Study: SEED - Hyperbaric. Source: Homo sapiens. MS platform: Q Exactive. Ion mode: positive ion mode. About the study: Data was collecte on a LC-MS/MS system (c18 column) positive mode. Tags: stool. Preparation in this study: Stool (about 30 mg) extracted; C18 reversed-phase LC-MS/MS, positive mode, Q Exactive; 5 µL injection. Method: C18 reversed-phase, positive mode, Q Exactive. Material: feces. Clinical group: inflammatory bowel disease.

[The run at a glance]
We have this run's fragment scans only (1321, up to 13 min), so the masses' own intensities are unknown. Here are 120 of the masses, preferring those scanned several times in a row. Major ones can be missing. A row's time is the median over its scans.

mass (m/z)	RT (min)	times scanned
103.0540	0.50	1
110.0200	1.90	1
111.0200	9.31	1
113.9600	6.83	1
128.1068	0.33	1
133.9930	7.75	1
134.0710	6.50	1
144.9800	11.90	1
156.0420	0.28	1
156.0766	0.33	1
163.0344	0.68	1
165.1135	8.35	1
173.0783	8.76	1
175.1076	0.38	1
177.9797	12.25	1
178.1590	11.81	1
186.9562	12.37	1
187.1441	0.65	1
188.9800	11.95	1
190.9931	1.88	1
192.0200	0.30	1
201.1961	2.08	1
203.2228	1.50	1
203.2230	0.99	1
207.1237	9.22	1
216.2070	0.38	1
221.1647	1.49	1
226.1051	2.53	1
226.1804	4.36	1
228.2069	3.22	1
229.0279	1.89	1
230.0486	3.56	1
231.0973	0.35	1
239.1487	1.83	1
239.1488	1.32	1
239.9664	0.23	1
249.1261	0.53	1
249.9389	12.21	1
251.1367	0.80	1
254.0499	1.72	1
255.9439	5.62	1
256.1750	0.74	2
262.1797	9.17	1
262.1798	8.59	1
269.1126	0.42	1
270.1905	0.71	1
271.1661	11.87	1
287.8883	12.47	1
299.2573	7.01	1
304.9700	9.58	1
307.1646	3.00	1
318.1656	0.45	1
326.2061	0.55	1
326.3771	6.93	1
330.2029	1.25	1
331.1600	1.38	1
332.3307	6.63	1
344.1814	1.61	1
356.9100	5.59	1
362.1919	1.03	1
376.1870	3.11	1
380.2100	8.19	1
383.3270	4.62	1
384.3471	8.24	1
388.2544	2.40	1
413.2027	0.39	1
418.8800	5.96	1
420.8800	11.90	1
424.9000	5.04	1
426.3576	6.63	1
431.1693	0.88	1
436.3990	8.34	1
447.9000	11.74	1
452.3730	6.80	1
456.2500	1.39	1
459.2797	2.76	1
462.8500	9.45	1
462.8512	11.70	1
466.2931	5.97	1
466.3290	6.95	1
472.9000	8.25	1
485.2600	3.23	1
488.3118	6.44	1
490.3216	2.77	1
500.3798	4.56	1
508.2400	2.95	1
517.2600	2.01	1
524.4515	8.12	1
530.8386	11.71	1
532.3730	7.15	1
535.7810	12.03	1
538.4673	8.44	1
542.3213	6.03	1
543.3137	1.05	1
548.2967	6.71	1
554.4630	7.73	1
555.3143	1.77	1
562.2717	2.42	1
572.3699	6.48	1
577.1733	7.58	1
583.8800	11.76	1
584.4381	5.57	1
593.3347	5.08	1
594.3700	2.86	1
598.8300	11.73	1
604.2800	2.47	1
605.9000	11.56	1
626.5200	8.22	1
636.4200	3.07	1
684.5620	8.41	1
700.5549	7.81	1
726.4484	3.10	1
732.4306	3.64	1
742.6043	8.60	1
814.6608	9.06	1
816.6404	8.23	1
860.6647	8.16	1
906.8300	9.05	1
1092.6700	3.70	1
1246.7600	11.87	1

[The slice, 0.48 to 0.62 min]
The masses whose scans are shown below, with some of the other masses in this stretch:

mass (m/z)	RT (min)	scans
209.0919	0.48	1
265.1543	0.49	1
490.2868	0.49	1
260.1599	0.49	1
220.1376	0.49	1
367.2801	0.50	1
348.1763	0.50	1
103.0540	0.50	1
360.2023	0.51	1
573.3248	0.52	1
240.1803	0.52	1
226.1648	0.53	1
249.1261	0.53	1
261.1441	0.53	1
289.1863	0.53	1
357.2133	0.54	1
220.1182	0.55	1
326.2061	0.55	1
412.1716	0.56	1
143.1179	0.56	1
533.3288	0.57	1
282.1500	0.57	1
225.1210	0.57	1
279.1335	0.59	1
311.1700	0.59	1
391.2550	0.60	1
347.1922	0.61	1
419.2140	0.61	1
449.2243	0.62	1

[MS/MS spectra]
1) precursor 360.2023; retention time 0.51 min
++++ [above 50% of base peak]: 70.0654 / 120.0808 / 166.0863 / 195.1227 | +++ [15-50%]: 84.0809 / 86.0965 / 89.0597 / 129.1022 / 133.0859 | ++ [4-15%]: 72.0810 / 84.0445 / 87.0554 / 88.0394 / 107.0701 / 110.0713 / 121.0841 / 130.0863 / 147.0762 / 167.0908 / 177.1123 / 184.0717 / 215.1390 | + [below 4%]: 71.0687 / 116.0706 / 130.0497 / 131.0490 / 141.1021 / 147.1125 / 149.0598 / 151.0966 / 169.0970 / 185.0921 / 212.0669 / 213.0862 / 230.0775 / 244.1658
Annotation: By mass alone: 133.0859 C6H13O3+, 129.1022 C6H13N2O+, 120.0808 C8H10N+, 107.0701 C4H11O3+, 89.0597 C4H9O2+, 87.0554 C3H7N2O+, 86.0965 C5H12N+, 84.0809 C5H10N+, 84.0445 C4H6NO+, 72.0810 C4H10N+, 70.0654 C4H8N+. Possible markers: 133.0859 (polyethylene glycol unit), 120.0808 (phenylalanine immonium), 89.0597 (polyethylene glycol unit). Tentative formulas, best first: C17H30NO7+, score 0.28. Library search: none.

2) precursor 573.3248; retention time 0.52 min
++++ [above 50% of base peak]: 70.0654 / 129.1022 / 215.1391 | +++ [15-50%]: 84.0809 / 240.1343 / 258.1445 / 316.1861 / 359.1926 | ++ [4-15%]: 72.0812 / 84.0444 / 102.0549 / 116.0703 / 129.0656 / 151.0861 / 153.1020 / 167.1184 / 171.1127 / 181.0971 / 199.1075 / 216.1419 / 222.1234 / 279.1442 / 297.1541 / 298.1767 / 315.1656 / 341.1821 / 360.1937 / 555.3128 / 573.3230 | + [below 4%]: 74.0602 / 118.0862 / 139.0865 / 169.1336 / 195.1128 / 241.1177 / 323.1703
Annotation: Ion C25H45N6O9+, likely [M+H]+ of C25H44N6O9; structure open. Confidence 0.98.
Ranked candidates for C25H44N6O9 [M+H]+:
  15% CC(C)C(NC(=O)C1CCCN1C(=O)C(NC(=O)C(CCCCN)NC(=O)C(N)CCC(=O)O)C(C)O)C(=O)O (in silico)
  85% not listed
Peak assignments:
  573.3230 C25H45N6O9+ precursor
  555.3128 C25H43N6O8+
  359.1926 C15H27N4O6+
  341.1821 C15H25N4O5+
  316.1861 C14H26N3O5+
  298.1767 C14H24N3O4+
  297.1541 C12H25O8+
  258.1445 C11H20N3O4+
  240.1343 C11H18N3O3+
  222.1234 C11H16N3O2+
  215.1391 C10H19N2O3+
  199.1075 C9H15N2O3+
  181.0971 C9H13N2O2+
  171.1127 C8H15N2O2+
  167.1184 C9H15N2O+
  153.1020 C8H13N2O+
  151.0861 C8H11N2O+
  129.1022 C6H13N2O+
  129.0656 C5H9N2O2+
  116.0703 C5H10NO2+
  102.0549 C4H8NO2+
  84.0809 C5H10N+
  84.0444 C4H6NO+
  72.0812 C4H10N+
  70.0654 C4H8N+

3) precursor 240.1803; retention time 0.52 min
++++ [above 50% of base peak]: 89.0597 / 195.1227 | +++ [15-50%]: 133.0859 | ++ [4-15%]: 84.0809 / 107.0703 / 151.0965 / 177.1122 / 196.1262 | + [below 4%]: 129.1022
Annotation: [M+NH4]+ of C10H22O5, probably 3,6,9,12-Tetraoxatetradecan-1-ol, CCOCCOCCOCCOCCO. Confidence 0.73.
Ranked candidates for C10H22O5 [M+NH4]+:
  73% 3,6,9,12-Tetraoxatetradecan-1-ol, CCOCCOCCOCCOCCO
  27% not listed
Peak assignments:
  195.1227 C8H19O5+
  177.1122 C8H17O4+
  151.0965 C6H15O4+ (piece *OCCOCCOCCO)
  107.0703 C4H11O3+ (piece *OCCOCCO)
  89.0597 C4H9O2+

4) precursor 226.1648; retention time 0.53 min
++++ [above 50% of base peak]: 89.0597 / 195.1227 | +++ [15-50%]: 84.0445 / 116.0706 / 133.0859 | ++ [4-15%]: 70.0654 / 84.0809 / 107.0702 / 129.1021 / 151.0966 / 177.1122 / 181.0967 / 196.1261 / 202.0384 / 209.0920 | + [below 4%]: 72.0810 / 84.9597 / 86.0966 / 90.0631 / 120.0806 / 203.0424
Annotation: The ion is C9H24NO5+. Confidence 0.98. Class: Organooxygen compounds.
Peak assignments:
  195.1227 C8H19O5+
  177.1122 C8H17O4+
  151.0966 C6H15O4+
  133.0859 C6H13O3+
  107.0702 C4H11O3+
  89.0597 C4H9O2+

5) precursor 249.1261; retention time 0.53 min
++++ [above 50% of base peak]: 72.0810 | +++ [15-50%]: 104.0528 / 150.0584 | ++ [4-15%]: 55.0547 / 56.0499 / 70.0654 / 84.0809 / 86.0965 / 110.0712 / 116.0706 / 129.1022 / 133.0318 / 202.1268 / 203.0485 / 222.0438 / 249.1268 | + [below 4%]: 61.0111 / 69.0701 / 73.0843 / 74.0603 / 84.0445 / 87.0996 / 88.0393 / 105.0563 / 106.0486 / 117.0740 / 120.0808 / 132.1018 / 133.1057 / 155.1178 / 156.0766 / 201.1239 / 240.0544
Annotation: Tentatively met-val, CSCCC(N)C(=O)NC(C(=O)O)C(C)C or a related isomer (C10H20N2O3S, [M+H]+). Confidence 0.52.
Ranked candidates for C10H20N2O3S [M+H]+:
  11% met-val, CSCCC(N)C(=O)NC(C(=O)O)C(C)C
  5% CSCCC(NC(=O)C(N)C(C)C)C(=O)O
  84% not listed
Peak assignments:
  249.1268 C10H21N2O3S+ precursor
  150.0584 C5H12NO2S+
  133.0318 C5H9O2S+
  129.1022 C6H13N2O+
  116.0706 C5H10NO2+
  104.0528 C4H10NS+
  86.0965 C5H12N+
  84.0809 C5H10N+
  72.0810 C4H10N+
  70.0654 C4H8N+
  56.0499 C3H6N+
  55.0547 C4H7+

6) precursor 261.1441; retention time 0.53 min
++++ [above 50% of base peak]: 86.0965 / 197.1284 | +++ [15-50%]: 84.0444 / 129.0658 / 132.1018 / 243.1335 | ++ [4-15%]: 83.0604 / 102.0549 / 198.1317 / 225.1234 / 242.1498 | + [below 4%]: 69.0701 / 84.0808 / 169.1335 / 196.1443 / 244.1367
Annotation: Ion C11H21N2O5+, likely [M+H]+ of C11H20N2O5; structure open. Confidence 0.99. Class: Carboxylic acids and derivatives.
Ranked candidates for C11H20N2O5 [M+H]+:
  43% glutamylisoleucine, CCC(C)C(NC(=O)C(N)CCC(=O)O)C(=O)O
  3% Glu-Leu, CC(C)CC(NC(=O)C(N)CCC(=O)O)C(=O)O
  3% gamma-Glu-Ile, CCC(C)C(NC(=O)CCC(N)C(=O)O)C(=O)O
  51% not listed
Peak assignments:
  243.1335 C11H19N2O4+
  225.1234 C11H17N2O3+
  197.1284 C10H17N2O2+
  132.1018 C6H14NO2+
  129.0658 C5H9N2O2+
  102.0549 C4H8NO2+
  86.0965 C5H12N+
  84.0444 C4H6NO+
  83.0604 C4H7N2+

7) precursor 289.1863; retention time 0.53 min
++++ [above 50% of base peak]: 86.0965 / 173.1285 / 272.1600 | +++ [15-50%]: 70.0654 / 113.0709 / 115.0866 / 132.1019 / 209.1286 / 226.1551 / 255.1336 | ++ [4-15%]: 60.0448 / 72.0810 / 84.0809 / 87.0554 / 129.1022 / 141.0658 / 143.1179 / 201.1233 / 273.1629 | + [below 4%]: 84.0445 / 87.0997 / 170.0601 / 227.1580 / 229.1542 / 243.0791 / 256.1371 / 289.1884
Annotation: Ion C12H25N4O4+, likely [M+H]+ of C12H24N4O4; structure open. Confidence 0.71.
Peak assignments:
  289.1884 C12H25N4O4+ precursor
  272.1600 C12H22N3O4+
  226.1551 C11H20N3O2+
  209.1286 C11H17N2O2+
  201.1233 C9H17N2O3+
  173.1285 C8H17N2O2+
  143.1179 C7H15N2O+
  141.0658 C6H9N2O2+
  132.1019 C6H14NO2+
  129.1022 C6H13N2O+
  115.0866 C5H11N2O+
  113.0709 C5H9N2O+
  87.0554 C3H7N2O+
  86.0965 C5H12N+
  84.0809 C5H10N+
  72.0810 C4H10N+
  70.0654 C4H8N+
  60.0448 C2H6NO+

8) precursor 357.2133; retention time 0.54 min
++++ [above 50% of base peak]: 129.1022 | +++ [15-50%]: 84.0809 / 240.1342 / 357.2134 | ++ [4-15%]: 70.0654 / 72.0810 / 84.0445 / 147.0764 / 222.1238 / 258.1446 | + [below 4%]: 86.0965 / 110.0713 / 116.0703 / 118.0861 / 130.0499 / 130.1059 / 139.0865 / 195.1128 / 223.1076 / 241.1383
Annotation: The ion is C16H29N4O5+. Confidence 0.97.
Ranked candidates:
  17% Glu-Lys-Val, CC(C)C(NC(=O)C(CCCCN)NC(=O)C(N)CCC(=O)O)C(=O)O as [M+H-H2O]+
  11% CC(C)C(NC(=O)C(CCCCN)NC(=O)C1CCC(=O)N1)C(=O)O as [M+H]+ (in silico)
  72% not listed
Peak assignments:
  357.2134 C16H29N4O5+ precursor
  258.1446 C11H20N3O4+
  240.1342 C11H18N3O3+
  222.1238 C11H16N3O2+
  147.0764 C5H11N2O3+
  129.1022 C6H13N2O+
  84.0809 C5H10N+
  84.0445 C4H6NO+
  72.0810 C4H10N+
  70.0654 C4H8N+

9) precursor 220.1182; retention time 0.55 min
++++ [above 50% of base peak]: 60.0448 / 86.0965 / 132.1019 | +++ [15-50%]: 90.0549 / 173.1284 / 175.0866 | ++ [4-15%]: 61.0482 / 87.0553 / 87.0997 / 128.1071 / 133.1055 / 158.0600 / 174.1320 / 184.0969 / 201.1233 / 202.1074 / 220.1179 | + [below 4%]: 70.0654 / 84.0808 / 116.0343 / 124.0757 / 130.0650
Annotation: [M+H]+ of C9H17NO5; best candidate, uncertain: pantothenic acid, CC(C)(CO)C(O)C(=O)NCCC(=O)O. Confidence 0.58.
Ranked candidates for C9H17NO5 [M+H]+:
  58% pantothenic acid, CC(C)(CO)C(O)C(=O)NCCC(=O)O
  42% not listed
Peak assignments:
  220.1179 C9H18NO5+ precursor
  202.1074 C9H16NO4+
  184.0969 C9H14NO3+
  132.1019 C6H14NO2+
  128.1071 C7H14NO+
  90.0549 C3H8NO2+
  86.0965 C5H12N+
  60.0448 C2H6NO+

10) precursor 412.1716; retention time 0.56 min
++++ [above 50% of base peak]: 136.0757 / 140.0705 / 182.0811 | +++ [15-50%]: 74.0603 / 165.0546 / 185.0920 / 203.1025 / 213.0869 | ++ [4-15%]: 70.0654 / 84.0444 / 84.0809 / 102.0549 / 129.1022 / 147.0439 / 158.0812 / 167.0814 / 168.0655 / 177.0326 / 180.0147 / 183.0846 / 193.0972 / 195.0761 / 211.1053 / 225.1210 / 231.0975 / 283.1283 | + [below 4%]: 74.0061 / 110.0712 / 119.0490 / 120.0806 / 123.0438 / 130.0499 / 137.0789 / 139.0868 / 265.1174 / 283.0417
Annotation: Ion C18H26N3O8+, likely [M+H]+ of C18H25N3O8; structure open. Confidence 1.00.
Ranked candidates for C18H25N3O8 [M+H]+:
  48% Glu-Thr-Tyr, CC(O)C(NC(=O)C(N)CCC(=O)O)C(=O)NC(Cc1ccc(O)cc1)C(=O)O
  52% not listed
Peak assignments:
  283.1283 C13H19N2O5+
  231.0975 C9H15N2O5+
  213.0869 C9H13N2O4+
  203.1025 C8H15N2O4+
  195.0761 C9H11N2O3+
  193.0972 C10H13N2O2+
  185.0920 C8H13N2O3+
  182.0811 C9H12NO3+
  180.0147 C4H6NO7+
  168.0655 C8H10NO3+
  167.0814 C8H11N2O2+
  165.0546 C9H9O3+
  158.0812 C7H12NO3+
  147.0439 C9H7O2+
  140.0705 C7H10NO2+
  136.0757 C8H10NO+
  129.1022 C6H13N2O+
  102.0549 C4H8NO2+
  84.0809 C5H10N+
  84.0444 C4H6NO+
  74.0603 C3H8NO+
  70.0654 C4H8N+

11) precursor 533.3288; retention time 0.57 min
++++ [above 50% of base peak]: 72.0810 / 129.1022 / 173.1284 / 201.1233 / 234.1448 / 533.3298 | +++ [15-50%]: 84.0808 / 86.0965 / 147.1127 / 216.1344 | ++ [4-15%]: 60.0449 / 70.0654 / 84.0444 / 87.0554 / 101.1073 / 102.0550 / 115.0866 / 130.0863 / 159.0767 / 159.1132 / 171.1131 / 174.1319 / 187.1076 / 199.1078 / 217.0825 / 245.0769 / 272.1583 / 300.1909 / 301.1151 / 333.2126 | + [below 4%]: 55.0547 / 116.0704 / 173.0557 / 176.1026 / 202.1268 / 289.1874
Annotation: Ion C23H45N6O8+, likely [M+H]+ of C23H44N6O8; structure open. Confidence 0.98.
Peak assignments:
  533.3298 C23H45N6O8+ precursor
  333.2126 C14H29N4O5+
  301.1151 C11H17N4O6+
  300.1909 C14H26N3O4+
  245.0769 C9H13N2O6+
  234.1448 C9H20N3O4+
  216.1344 C9H18N3O3+
  201.1233 C9H17N2O3+
  199.1078 C9H15N2O3+
  187.1076 C8H15N2O3+
  173.1284 C8H17N2O2+
  171.1131 C8H15N2O2+
  159.1132 C7H15N2O2+
  159.0767 C6H11N2O3+
  147.1127 C6H15N2O2+
  130.0863 C6H12NO2+
  129.1022 C6H13N2O+
  115.0866 C5H11N2O+
  102.0550 C4H8NO2+
  101.1073 C5H13N2+
  87.0554 C3H7N2O+
  86.0965 C5H12N+
  84.0808 C5H10N+
  84.0444 C4H6NO+
  72.0810 C4H10N+
  70.0654 C4H8N+
  60.0449 C2H6NO+

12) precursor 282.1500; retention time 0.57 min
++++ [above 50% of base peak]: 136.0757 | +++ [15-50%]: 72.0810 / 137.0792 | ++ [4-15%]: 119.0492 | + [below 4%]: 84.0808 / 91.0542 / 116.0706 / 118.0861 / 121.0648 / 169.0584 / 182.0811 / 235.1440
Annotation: By mass alone: 136.0757 C8H10NO+, 72.0810 C4H10N+. Possible markers: 136.0757 (tyrosine immonium). No formula scored well. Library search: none. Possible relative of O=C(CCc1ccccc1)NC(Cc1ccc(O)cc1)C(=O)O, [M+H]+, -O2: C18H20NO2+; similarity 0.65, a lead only.

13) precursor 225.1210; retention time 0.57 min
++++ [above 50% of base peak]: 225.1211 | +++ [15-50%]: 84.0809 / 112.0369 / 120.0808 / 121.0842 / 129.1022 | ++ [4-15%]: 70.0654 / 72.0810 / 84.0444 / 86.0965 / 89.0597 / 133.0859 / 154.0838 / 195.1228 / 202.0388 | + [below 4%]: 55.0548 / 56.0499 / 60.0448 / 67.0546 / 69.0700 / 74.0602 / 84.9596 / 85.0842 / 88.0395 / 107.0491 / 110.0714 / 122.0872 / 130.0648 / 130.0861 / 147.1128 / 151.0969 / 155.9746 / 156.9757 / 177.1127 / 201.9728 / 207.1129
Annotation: Ion C9H18N2NaO3+, likely [M+Na]+ of C9H18N2O3; structure open. Confidence 0.87.
Peak assignments:
  225.1211 C9H18N2NaO3+ precursor
  154.0838 C6H13NNaO2+
  133.0859 C6H13O3+
  130.0861 C6H12NO2+
  129.1022 C6H13N2O+
  120.0808 C8H10N+
  112.0369 C3H7NNaO2+
  107.0491 C7H7O+
  89.0597 C4H9O2+
  88.0395 C3H6NO2+
  86.0965 C5H12N+
  84.0809 C5H10N+
  84.0444 C4H6NO+
  72.0810 C4H10N+
  70.0654 C4H8N+
  60.0448 C2H6NO+

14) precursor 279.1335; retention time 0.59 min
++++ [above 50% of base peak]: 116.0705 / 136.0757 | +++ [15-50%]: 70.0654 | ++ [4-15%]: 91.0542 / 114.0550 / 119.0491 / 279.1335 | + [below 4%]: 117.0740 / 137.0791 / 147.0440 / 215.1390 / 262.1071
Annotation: Neutral formula C14H18N2O4 ([M+H]+); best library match tyrosyl-proline, SMILES NC(Cc1ccc(O)cc1)C(=O)N1CCCC1C(=O)O. No standard was run, so an isomer is possible.
Peak assignments:
  279.1335 C14H19N2O4+ precursor
  262.1071 C14H16NO4+
  147.0440 C9H7O2+
  136.0757 C8H10NO+ tyrosine immonium
  119.0491 C8H7O+
  116.0705 C5H10NO2+ (piece *N1CCCC1C(=O)O)
  114.0550 C5H8NO2+ (piece *N1CCCC1C(=O)O)
  91.0542 C7H7+ benzyl/tropylium
  70.0654 C4H8N+ pyrrolinium (proline/pyrrolidine immonium)

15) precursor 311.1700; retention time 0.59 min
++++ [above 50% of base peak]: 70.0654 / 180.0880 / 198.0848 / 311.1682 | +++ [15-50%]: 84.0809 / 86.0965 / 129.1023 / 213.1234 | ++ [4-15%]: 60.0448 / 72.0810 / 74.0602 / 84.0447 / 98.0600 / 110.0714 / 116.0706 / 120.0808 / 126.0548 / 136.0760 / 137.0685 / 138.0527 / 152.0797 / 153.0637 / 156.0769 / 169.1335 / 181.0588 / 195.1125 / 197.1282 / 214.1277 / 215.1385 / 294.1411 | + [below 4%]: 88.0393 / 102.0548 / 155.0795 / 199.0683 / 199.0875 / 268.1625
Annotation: By mass alone: 169.1335 C9H17N2O+, 156.0769 C6H10N3O2+, 136.0760 C8H10NO+, 129.1023 C6H13N2O+, 126.0548 C6H8NO2+, 120.0808 C8H10N+, 116.0706 C5H10NO2+, 110.0714 C5H8N3+, 102.0548 C4H8NO2+, 98.0600 C5H8NO+, 86.0965 C5H12N+, 84.0809 C5H10N+, 84.0447 C4H6NO+, 74.0602 C3H8NO+, 72.0810 C4H10N+, 70.0654 C4H8N+, 60.0448 C2H6NO+. Possible markers: 86.0965 (leucine or isoleucine immonium), 84.0809 (lysine or pipecolate immonium), 70.0654 (proline immonium). No formula scored well. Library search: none.

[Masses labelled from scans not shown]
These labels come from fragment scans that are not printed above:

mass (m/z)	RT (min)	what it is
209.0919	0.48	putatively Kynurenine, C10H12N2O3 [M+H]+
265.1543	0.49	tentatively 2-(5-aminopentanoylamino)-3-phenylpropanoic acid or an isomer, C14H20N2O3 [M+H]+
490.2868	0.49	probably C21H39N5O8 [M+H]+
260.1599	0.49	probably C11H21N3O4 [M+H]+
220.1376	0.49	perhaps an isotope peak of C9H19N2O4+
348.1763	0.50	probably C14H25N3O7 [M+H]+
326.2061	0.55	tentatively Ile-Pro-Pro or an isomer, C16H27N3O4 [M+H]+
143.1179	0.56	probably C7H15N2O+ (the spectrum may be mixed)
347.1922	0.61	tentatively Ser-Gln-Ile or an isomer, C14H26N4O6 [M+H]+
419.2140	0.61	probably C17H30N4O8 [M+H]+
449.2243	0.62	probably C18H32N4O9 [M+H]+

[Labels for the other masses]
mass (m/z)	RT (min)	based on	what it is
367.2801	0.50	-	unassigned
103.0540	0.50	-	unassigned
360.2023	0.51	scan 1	unassigned
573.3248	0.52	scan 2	probably C25H44N6O9 [M+H]+
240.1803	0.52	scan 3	likely 3,6,9,12-Tetraoxatetradecan-1-ol, C10H22O5 [M+NH4]+, usually a lab contaminant
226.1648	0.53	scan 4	C9H24NO5+
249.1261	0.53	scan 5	tentatively met-val or an isomer, C10H20N2O3S [M+H]+
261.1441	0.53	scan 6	probably C11H20N2O5 [M+H]+
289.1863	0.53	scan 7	probably C12H24N4O4 [M+H]+
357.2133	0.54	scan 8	C16H29N4O5+
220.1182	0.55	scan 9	tentatively pantothenic acid, C9H17NO5 [M+H]+
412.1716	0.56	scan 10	probably C18H25N3O8 [M+H]+
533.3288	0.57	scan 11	probably C23H44N6O8 [M+H]+
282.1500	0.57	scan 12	unassigned
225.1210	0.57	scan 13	probably C9H18N2O3 [M+Na]+
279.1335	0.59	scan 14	putatively tyrosyl-proline, C14H18N2O4 [M+H]+
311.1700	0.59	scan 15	unassigned
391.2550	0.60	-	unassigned